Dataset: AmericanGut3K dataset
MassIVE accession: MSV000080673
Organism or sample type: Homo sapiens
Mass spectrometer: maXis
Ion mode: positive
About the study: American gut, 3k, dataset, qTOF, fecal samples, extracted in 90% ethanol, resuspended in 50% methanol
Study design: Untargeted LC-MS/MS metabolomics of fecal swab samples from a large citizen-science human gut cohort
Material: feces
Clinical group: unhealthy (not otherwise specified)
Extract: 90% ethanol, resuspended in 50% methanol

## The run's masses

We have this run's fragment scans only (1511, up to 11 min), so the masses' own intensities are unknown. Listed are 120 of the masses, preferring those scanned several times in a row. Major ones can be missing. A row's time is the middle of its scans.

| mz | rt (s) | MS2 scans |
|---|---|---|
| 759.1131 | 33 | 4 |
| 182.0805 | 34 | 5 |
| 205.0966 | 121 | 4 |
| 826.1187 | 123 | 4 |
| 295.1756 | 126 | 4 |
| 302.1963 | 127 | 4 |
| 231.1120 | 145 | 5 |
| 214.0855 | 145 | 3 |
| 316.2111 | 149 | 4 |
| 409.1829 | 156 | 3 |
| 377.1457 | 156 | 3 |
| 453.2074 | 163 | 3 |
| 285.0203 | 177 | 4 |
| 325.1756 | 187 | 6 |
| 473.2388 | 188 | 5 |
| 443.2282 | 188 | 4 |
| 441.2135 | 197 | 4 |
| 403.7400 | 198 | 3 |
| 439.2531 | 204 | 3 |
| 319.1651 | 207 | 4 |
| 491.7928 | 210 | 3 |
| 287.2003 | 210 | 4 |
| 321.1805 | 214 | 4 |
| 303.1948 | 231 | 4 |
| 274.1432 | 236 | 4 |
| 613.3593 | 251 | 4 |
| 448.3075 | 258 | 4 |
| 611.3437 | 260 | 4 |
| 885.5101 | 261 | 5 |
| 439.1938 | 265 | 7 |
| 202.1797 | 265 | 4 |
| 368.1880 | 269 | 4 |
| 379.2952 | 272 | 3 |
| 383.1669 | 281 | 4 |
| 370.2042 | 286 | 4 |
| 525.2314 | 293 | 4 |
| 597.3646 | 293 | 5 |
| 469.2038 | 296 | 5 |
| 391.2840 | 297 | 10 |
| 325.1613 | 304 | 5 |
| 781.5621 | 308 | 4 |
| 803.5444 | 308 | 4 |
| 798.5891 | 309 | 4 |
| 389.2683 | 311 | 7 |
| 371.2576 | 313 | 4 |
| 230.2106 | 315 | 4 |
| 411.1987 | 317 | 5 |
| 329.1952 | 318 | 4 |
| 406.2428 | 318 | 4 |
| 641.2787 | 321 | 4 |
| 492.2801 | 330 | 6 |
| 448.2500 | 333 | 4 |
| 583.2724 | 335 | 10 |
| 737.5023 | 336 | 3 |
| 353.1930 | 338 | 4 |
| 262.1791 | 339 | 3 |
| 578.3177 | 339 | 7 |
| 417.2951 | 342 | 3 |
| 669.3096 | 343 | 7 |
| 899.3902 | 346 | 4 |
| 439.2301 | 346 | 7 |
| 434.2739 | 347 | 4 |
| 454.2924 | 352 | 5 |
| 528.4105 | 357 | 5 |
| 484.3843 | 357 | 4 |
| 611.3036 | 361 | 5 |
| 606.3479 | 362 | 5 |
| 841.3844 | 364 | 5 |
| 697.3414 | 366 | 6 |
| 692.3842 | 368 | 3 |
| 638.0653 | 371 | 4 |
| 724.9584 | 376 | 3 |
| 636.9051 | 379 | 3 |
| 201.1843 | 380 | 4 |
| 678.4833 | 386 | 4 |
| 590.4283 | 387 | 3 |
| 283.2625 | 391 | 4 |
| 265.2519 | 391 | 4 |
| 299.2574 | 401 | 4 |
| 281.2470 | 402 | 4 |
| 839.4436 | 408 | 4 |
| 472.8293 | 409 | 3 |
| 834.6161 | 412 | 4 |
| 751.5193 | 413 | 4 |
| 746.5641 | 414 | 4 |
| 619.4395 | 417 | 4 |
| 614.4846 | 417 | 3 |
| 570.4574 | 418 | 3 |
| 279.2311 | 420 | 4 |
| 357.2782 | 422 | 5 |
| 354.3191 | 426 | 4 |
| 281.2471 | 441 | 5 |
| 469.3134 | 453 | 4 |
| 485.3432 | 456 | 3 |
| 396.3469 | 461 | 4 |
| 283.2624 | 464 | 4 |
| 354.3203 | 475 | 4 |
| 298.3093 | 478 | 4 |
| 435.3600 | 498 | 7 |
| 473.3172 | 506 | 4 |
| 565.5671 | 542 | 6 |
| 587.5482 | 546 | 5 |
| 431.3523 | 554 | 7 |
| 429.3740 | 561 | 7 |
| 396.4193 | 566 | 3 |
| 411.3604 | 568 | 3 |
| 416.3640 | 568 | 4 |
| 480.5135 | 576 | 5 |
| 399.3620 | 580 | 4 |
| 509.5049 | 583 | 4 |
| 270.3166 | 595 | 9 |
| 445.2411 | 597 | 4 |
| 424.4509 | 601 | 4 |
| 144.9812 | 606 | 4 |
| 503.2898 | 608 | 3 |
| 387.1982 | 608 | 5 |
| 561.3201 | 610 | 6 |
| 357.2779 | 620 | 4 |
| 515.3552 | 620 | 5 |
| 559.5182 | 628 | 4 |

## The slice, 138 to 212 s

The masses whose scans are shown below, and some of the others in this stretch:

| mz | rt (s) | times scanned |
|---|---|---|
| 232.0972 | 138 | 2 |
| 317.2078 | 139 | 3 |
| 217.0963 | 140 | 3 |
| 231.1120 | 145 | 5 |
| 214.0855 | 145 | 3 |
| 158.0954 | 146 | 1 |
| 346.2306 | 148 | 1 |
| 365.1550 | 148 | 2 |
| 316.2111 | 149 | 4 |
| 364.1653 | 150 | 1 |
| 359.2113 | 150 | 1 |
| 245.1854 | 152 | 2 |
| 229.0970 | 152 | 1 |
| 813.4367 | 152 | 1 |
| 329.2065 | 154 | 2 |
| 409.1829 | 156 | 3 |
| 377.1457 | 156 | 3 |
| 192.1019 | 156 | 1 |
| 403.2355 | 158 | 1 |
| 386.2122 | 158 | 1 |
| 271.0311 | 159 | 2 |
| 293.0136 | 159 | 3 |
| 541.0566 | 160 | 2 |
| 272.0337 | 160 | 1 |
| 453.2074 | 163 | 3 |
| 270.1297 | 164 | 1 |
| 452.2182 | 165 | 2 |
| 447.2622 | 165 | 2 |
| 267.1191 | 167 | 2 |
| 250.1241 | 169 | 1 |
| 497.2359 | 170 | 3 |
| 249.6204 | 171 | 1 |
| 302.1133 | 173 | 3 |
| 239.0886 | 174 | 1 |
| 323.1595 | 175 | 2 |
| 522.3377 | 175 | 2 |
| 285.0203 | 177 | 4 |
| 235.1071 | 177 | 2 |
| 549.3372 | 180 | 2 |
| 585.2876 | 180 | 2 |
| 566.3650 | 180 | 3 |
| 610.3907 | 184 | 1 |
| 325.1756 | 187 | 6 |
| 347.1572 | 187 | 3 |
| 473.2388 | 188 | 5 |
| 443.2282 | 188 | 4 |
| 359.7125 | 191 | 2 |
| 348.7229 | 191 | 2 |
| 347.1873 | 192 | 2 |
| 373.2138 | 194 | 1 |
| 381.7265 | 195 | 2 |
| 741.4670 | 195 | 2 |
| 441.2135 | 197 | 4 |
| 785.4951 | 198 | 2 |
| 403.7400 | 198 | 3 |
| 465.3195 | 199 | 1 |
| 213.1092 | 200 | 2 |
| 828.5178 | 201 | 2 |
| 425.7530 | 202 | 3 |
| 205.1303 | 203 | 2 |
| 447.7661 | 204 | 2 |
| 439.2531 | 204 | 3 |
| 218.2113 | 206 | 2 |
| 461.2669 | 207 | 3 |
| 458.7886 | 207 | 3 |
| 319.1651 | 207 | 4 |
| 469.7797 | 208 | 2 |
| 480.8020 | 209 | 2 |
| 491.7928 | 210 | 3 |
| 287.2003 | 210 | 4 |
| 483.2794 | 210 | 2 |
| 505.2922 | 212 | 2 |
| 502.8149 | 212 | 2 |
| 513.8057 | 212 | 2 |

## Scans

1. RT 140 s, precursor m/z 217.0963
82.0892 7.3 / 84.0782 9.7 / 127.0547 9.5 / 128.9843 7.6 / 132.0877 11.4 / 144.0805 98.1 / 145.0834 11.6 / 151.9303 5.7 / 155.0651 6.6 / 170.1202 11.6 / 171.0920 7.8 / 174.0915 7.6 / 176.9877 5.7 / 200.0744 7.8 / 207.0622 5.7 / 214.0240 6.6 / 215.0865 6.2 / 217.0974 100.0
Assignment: Tentative composition C12H13N2O2+. Confidence 0.86.
Assigned peaks: 127.0547 C10H7+ loss of C2H6N2O2; 144.0805 C10H10N+ loss of C2H3NO2; 171.0920 C11H11N2+ loss of CH2O2; 174.0915 C11H12NO+ loss of HNCO; 217.0974 C12H13N2O2+ precursor

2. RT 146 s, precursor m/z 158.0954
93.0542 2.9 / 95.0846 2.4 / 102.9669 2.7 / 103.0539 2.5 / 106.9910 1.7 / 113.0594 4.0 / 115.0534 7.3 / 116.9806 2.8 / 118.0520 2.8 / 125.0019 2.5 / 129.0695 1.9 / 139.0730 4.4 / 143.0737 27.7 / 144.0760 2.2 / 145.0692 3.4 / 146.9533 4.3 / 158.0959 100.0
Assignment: Tentative composition C11H12N+. This scan alone may not settle the call.

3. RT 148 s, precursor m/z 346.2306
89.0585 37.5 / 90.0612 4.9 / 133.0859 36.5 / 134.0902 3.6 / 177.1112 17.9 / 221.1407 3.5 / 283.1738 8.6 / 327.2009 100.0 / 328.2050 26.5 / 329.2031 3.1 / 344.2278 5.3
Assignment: Small ions: 133.0859 C6H13O3+, 89.0585 C4H9O2+. No confident formula. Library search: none.

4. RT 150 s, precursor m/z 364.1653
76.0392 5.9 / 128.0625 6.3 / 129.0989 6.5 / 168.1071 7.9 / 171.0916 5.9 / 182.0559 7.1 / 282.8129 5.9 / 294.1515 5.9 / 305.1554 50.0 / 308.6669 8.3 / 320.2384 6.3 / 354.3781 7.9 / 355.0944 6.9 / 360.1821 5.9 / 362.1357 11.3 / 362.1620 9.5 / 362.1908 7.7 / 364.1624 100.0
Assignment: Tentative composition C21H22N3O3+.

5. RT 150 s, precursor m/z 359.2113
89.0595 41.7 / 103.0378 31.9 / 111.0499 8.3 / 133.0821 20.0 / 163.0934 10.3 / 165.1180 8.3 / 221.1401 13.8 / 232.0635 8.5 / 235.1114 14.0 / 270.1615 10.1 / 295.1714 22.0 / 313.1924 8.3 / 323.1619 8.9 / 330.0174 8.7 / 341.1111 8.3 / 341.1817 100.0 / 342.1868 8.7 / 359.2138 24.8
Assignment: Likely magnesium adduct ion: MgC17H35O4S+. This scan alone may not settle the call. Confidence 0.76.

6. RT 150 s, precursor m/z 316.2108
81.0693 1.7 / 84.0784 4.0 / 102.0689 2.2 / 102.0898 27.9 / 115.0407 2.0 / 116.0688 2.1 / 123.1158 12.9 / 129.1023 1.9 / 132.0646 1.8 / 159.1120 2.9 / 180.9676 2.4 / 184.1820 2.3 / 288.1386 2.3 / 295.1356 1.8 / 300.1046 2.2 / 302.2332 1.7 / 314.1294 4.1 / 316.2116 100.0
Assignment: Tentative composition C16H30NO5+. This scan alone may not settle the call.

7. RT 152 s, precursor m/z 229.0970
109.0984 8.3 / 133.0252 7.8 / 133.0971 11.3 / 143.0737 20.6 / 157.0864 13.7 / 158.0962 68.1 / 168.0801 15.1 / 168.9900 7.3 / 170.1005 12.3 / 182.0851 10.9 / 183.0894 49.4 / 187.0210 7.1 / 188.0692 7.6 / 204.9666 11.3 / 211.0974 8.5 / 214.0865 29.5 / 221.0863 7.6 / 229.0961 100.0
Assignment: Likely formula C13H12N2O2 ([M+H]+, ion C13H13N2O2+).

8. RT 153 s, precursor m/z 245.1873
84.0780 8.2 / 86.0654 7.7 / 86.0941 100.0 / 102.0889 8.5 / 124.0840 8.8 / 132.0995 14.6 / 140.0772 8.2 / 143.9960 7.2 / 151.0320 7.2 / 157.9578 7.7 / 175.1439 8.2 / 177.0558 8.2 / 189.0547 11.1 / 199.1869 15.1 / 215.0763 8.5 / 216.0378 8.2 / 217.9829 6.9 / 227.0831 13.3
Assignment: Tentative composition C12H25N2O3+. This scan alone may not settle the call. Much of the strong signal is not assigned to this ion.

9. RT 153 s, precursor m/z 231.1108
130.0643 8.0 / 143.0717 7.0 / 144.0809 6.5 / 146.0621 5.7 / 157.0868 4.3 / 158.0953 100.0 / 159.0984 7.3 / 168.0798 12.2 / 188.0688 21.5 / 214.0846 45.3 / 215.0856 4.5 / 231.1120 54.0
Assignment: [M+H]+ of C13H14N2O2, probably Tetrahydroharman-3-carboxylic acid, CC1NC(C(=O)O)Cc2c1[nH]c1ccccc21. Confidence 0.73. Class: Harmala alkaloids.
Ranked candidates for C13H14N2O2 [M+H]+: 73% Tetrahydroharman-3-carboxylic acid, CC1NC(C(=O)O)Cc2c1[nH]c1ccccc21; 27% none of these
Assigned peaks: 130.0643 C9H8N+ indolylmethyl (quinolinium); 144.0809 C10H10N+ loss of C3H5NO2; 158.0953 C11H12N+ loss of C2H3NO2; 168.0798 C12H10N+ loss of CH5NO2; 214.0846 C13H12NO2+ loss of NH3; 231.1120 C13H15N2O2+ precursor

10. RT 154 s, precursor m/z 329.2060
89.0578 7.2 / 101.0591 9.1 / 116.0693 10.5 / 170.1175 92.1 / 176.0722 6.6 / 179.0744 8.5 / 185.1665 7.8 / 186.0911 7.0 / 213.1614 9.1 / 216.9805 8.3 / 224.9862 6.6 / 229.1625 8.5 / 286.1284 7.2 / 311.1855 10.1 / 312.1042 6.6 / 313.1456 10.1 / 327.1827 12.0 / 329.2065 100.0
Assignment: Small ions: 116.0693 C5H10NO2+. No confident formula. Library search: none.

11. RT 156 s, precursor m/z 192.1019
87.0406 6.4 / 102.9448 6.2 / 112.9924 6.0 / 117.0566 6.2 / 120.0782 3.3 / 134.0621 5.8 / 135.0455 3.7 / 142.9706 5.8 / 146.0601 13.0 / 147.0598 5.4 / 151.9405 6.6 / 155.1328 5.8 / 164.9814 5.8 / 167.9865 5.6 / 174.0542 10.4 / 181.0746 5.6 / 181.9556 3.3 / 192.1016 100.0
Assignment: Tentative composition C11H14NO2+.

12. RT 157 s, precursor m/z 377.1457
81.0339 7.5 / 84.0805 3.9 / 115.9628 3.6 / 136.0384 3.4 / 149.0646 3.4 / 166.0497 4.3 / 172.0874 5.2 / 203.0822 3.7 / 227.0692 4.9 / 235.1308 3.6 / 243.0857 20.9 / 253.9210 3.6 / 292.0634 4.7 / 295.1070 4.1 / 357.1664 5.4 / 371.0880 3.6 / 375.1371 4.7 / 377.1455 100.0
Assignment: [M+H]+ of C17H20N4O6; best candidate, uncertain: Riboflavin, Cc1cc2nc3c(=O)[nH]c(=O)nc-3n(CC(O)C(O)C(O)CO)c2cc1C.

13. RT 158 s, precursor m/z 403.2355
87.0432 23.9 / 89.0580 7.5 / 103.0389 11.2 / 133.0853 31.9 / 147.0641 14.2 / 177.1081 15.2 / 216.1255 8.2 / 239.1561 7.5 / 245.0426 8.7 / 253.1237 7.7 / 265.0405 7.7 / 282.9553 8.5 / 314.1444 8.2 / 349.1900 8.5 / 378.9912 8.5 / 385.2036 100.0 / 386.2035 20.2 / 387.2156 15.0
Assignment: Likely magnesium adduct ion: MgC14H36N4O6Na+. This scan alone may not settle the call. Confidence 0.61.

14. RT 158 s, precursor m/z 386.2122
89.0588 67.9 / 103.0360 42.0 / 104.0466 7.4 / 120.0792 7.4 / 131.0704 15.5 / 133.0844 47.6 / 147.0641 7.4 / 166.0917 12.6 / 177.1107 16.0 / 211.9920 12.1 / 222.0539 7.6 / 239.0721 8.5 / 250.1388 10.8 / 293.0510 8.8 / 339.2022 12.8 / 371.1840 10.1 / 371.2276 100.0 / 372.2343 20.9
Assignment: Likely magnesium adduct ion: MgC13H34N2O9+. This scan alone may not settle the call. Confidence 0.60.

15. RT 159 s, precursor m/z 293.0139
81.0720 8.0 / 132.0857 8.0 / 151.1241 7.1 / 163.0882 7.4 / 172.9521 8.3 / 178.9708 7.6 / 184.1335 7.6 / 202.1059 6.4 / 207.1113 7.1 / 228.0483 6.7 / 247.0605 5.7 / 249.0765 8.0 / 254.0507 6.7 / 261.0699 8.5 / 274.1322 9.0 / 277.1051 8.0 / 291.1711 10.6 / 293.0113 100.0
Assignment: Ion formula C9H10N4NaO2S2+; adduct and structure open. Another ion of the same compound would help confirm this.

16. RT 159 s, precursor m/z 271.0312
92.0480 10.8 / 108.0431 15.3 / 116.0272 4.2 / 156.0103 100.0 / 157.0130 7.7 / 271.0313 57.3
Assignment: [M+H]+, C9H10N4O2S2, Cc1nnc(NS(=O)(=O)c2ccc(N)cc2)s1, sulfamethizole [level 2].
Assigned peaks: 108.0431 C4H4N4+•; 116.0272 C3H6N3S+ loss of C6H5NO2S; 156.0103 C6H6NO2S+ from *S(=O)(=O)c1ccc(N)cc1; 271.0313 C9H11N4O2S2+ precursor

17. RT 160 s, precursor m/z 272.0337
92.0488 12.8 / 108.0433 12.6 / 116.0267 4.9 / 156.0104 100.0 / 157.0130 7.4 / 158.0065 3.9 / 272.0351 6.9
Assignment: [M+H]+ of C9H10N4O2S2; best candidate, uncertain: sulfamethizole, Cc1nnc(NS(=O)(=O)c2ccc(N)cc2)s1. The selected precursor is its M+1 isotope peak. Confidence 0.63.

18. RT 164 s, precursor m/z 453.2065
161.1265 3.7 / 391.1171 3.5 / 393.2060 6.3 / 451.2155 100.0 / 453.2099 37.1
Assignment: Tentative composition C24H31F2O6+. This scan alone may not settle the call. Much of the strong signal is not assigned to this ion.

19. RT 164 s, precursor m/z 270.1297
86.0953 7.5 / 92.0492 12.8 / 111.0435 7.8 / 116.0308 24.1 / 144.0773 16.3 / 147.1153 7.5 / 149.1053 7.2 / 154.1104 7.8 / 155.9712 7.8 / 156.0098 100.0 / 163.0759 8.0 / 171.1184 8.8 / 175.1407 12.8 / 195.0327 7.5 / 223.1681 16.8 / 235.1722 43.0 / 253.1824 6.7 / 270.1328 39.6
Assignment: Small ions: 92.0492 C6H6N+, 86.0953 C5H12N+. No confident formula. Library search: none.

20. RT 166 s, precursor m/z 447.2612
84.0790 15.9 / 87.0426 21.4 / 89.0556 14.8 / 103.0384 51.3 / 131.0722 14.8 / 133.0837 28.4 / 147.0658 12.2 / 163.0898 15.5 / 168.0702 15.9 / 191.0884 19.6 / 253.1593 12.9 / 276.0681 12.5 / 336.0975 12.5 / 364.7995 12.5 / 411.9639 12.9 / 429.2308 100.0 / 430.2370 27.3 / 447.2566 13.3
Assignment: Small ions: 103.0384 C4H7O3+. Candidate ion formulas, none certain: C20H39N4O5S+, score 0.13. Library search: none.

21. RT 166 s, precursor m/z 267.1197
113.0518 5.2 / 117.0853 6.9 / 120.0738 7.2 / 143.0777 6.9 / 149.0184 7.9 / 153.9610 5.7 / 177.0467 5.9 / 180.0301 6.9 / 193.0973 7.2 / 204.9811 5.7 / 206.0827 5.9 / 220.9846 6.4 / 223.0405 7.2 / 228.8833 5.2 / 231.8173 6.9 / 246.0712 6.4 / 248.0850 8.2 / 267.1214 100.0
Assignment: Ion formula C12H20NaO5+; adduct and structure open. Another ion of the same compound would help confirm this.

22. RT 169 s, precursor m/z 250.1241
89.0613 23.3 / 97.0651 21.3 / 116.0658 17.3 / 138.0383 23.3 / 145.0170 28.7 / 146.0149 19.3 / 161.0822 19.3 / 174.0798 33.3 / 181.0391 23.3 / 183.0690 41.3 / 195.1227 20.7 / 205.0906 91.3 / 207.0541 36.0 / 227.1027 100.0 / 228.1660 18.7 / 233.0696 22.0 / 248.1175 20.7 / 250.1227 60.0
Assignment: Small ions: 97.0651 C6H9O+. No confident formula. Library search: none.

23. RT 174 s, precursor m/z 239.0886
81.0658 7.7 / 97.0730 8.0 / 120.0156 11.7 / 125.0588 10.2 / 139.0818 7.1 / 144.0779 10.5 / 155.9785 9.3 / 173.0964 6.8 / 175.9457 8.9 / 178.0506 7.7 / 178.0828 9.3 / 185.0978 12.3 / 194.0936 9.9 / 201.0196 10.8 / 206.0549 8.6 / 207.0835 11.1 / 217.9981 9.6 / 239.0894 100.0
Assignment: Ion formula C10H16NaO5+; adduct and structure open. Another ion of the same compound would help confirm this.

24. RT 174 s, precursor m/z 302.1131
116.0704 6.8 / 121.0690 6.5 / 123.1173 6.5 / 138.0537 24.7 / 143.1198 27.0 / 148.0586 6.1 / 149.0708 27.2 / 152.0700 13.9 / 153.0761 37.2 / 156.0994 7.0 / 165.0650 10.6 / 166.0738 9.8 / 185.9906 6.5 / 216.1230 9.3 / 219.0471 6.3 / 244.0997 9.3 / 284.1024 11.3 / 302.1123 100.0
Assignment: Tentative composition C15H16N3O4+.

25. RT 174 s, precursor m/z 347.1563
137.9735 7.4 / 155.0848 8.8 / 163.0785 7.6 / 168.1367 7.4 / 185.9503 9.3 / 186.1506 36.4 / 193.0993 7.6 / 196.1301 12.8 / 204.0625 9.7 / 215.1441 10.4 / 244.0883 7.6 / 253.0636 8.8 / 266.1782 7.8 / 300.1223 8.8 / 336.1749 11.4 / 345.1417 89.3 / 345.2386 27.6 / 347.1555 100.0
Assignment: Tentative composition C16H24N2NaO5+. Another ion of the same compound would help confirm this.

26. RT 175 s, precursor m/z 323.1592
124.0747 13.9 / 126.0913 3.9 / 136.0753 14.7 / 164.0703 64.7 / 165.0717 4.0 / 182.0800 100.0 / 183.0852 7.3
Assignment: Tentative composition C16H23N2O5+. Confidence 0.51.
Assigned peaks: 124.0747 C7H10NO+ loss of C9H13NO4; 136.0753 C8H10NO+ loss of C8H13NO4; 164.0703 C9H10NO2+ loss of C7H13NO3; 182.0800 C9H12NO3+ loss of C7H11NO2

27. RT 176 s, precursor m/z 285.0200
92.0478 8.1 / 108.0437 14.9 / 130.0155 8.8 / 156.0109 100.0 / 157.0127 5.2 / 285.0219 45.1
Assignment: [M+H]+ of C10H9ClN4O2S, probably Sulfachloropyridazine, Nc1ccc(S(=O)(=O)Nc2ccc(Cl)nn2)cc1. Confidence 0.90. Class: Benzene and substituted derivatives.
Ranked candidates for C10H9ClN4O2S [M+H]+: 90% Sulfachloropyridazine, Nc1ccc(S(=O)(=O)Nc2ccc(Cl)nn2)cc1; 4% Sulfaclozine, Nc1ccc(S(=O)(=O)Nc2cncc(Cl)n2)cc1; 6% none of these
Assigned peaks: 108.0437 C6H6NO+ loss of C4H4ClN3OS; 130.0155 C4H5ClN3+ from *Nc1ccc(Cl)nn1; 156.0109 C6H6NO2S+ from *S(=O)(=O)c1ccc(N)cc1; 285.0219 C10H10ClN4O2S+ precursor

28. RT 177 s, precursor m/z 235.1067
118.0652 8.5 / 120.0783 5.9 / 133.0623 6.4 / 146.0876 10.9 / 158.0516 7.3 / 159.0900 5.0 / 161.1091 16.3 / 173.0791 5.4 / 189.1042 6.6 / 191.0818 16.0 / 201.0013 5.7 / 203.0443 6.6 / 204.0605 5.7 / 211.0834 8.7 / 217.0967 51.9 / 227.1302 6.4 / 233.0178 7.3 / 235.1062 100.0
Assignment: Tentative composition C12H15N2O3+.

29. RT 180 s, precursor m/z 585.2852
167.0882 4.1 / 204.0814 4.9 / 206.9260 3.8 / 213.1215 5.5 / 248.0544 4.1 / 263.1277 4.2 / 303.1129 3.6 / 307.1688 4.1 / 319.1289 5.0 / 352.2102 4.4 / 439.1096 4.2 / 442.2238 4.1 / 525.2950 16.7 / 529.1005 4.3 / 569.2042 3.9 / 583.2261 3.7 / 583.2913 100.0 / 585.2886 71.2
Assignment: Tentative composition C24H50KO13+. This scan alone may not settle the call.

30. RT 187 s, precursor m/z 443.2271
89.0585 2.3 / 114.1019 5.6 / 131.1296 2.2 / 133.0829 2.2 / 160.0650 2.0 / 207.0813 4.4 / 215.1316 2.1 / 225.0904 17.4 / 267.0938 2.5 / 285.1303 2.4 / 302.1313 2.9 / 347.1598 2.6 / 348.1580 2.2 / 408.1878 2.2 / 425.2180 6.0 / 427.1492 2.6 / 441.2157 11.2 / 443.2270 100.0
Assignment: Likely formula C23H30N4O5 ([M+H]+, ion C23H31N4O5+). This scan alone may not settle the call. Confidence 0.73.
Assigned peaks: 114.1019 C5H12N3+; 131.1296 C5H15N4+; 207.0813 C15H11O+; 225.0904 C15H13O2+; 285.1303 C12H19N3O5+•; 302.1313 C21H18O2+•; 347.1598 C18H23N2O5+ loss of C5H8N2; 348.1580 C22H22NO3+; 425.2180 C23H29N4O4+ loss of H2O; 443.2270 C23H31N4O5+ precursor

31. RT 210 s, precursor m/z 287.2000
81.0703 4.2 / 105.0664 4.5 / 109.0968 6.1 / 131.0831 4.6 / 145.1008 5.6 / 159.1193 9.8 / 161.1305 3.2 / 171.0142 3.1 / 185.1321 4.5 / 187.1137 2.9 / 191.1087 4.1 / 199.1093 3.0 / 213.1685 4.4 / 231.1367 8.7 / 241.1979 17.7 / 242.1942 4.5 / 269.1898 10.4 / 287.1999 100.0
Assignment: Ion formula C19H27O2+; adduct and structure open. This scan alone may not settle the call.

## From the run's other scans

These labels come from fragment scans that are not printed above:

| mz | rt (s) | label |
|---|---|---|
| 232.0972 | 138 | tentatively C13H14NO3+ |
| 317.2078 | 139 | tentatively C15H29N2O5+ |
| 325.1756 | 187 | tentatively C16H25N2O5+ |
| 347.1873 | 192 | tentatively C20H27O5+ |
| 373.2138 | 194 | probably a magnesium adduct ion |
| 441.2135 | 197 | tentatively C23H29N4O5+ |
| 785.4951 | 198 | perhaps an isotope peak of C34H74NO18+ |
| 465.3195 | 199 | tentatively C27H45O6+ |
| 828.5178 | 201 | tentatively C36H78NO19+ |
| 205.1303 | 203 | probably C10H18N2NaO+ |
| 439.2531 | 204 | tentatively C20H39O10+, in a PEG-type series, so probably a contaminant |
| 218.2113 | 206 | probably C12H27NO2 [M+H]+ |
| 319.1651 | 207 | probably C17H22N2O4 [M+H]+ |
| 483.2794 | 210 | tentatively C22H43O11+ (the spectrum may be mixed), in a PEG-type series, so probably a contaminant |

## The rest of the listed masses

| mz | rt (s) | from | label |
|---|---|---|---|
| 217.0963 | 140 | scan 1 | tentatively C12H13N2O2+ |
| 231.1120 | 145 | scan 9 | likely Tetrahydroharman-3-carboxylic acid, C13H14N2O2 [M+H]+ |
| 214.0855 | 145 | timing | probably [M+H-NH3]+ of the molecule that gives 231.1120 (likely Tetrahydroharman-3-carboxylic acid) |
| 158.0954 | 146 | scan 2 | tentatively C11H12N+ |
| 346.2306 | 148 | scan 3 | no label |
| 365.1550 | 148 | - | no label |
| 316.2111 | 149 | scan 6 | tentatively C16H30NO5+ |
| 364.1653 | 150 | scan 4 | tentatively C21H22N3O3+ |
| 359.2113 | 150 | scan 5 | probably a magnesium adduct ion |
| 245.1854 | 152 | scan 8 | tentatively C12H25N2O3+ (the spectrum may be mixed) |
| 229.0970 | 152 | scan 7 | probably C13H12N2O2 [M+H]+ |
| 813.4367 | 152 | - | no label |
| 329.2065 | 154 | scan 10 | no label |
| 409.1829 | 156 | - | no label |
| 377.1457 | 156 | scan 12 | tentatively Riboflavin, C17H20N4O6 [M+H]+ |
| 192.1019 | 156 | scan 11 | tentatively C11H14NO2+ |
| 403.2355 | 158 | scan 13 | probably a magnesium adduct ion |
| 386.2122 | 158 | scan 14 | probably a magnesium adduct ion |
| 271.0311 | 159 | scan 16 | putatively sulfamethizole, C9H10N4O2S2 [M+H]+, often an added standard |
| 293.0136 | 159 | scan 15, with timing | probably [M+Na]+ of the molecule that gives 271.0311 (putatively sulfamethizole), often an added standard |
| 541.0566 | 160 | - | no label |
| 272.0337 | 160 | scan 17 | perhaps an isotope peak of C9H11N4O2S2+ |
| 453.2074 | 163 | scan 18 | tentatively C24H31F2O6+ (the spectrum may be mixed) |
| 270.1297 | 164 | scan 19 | no label |
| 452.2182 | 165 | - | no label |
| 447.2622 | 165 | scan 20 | no label |
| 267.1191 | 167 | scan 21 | probably C12H20NaO5+ |
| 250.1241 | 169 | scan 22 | no label |
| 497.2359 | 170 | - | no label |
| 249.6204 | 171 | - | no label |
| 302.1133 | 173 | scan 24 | tentatively C15H16N3O4+ |
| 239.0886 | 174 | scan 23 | probably C10H16NaO5+ |
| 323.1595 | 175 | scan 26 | tentatively C16H23N2O5+ |
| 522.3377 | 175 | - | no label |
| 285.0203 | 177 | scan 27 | likely Sulfachloropyridazine, C10H9ClN4O2S [M+H]+, often an added standard |
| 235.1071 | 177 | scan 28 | tentatively C12H15N2O3+ |
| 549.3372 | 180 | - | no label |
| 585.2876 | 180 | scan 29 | tentatively C24H50KO13+ |
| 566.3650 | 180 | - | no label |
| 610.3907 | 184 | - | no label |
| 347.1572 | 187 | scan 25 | tentatively C16H24N2NaO5+ |
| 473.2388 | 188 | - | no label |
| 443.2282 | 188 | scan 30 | probably C23H30N4O5 [M+H]+ |
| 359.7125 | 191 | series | probably an ethoxylated polymer, in a series with steps of C2H4O |
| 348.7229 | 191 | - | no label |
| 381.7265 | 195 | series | probably an ethoxylated polymer, in a series with steps of C2H4O |
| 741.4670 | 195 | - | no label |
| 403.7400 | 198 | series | probably an ethoxylated polymer, in a series with steps of C2H4O |
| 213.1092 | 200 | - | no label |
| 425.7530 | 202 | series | probably an ethoxylated polymer, in a series with steps of C2H4O |
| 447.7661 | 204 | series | probably an ethoxylated polymer, in a series with steps of C2H4O |
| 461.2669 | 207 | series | probably an ethoxylated polymer, in a series with steps of C2H4O |
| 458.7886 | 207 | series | probably an ethoxylated polymer, in a series with steps of C2H4O |
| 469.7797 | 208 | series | probably an ethoxylated polymer, in a series with steps of C2H4O |
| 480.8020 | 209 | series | probably an ethoxylated polymer, in a series with steps of C2H4O |
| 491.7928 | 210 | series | probably an ethoxylated polymer, in a series with steps of C2H4O |
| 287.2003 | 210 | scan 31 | probably C19H27O2+ |
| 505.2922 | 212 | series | probably an ethoxylated polymer, in a series with steps of C2H4O |
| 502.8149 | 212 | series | probably an ethoxylated polymer, in a series with steps of C2H4O |
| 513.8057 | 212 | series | probably an ethoxylated polymer, in a series with steps of C2H4O |

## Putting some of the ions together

- At 145 s, 2 masses probably come from one molecule, likely Tetrahydroharman-3-carboxylic acid (C13H14N2O2): 231.1120 [M+H]+ and 214.0855 [M+H-NH3]+.
- At 159 s, 2 masses probably come from one molecule, putatively sulfamethizole (C9H10N4O2S2), often an added standard: 271.0311 [M+H]+ and 293.0136 [M+Na]+.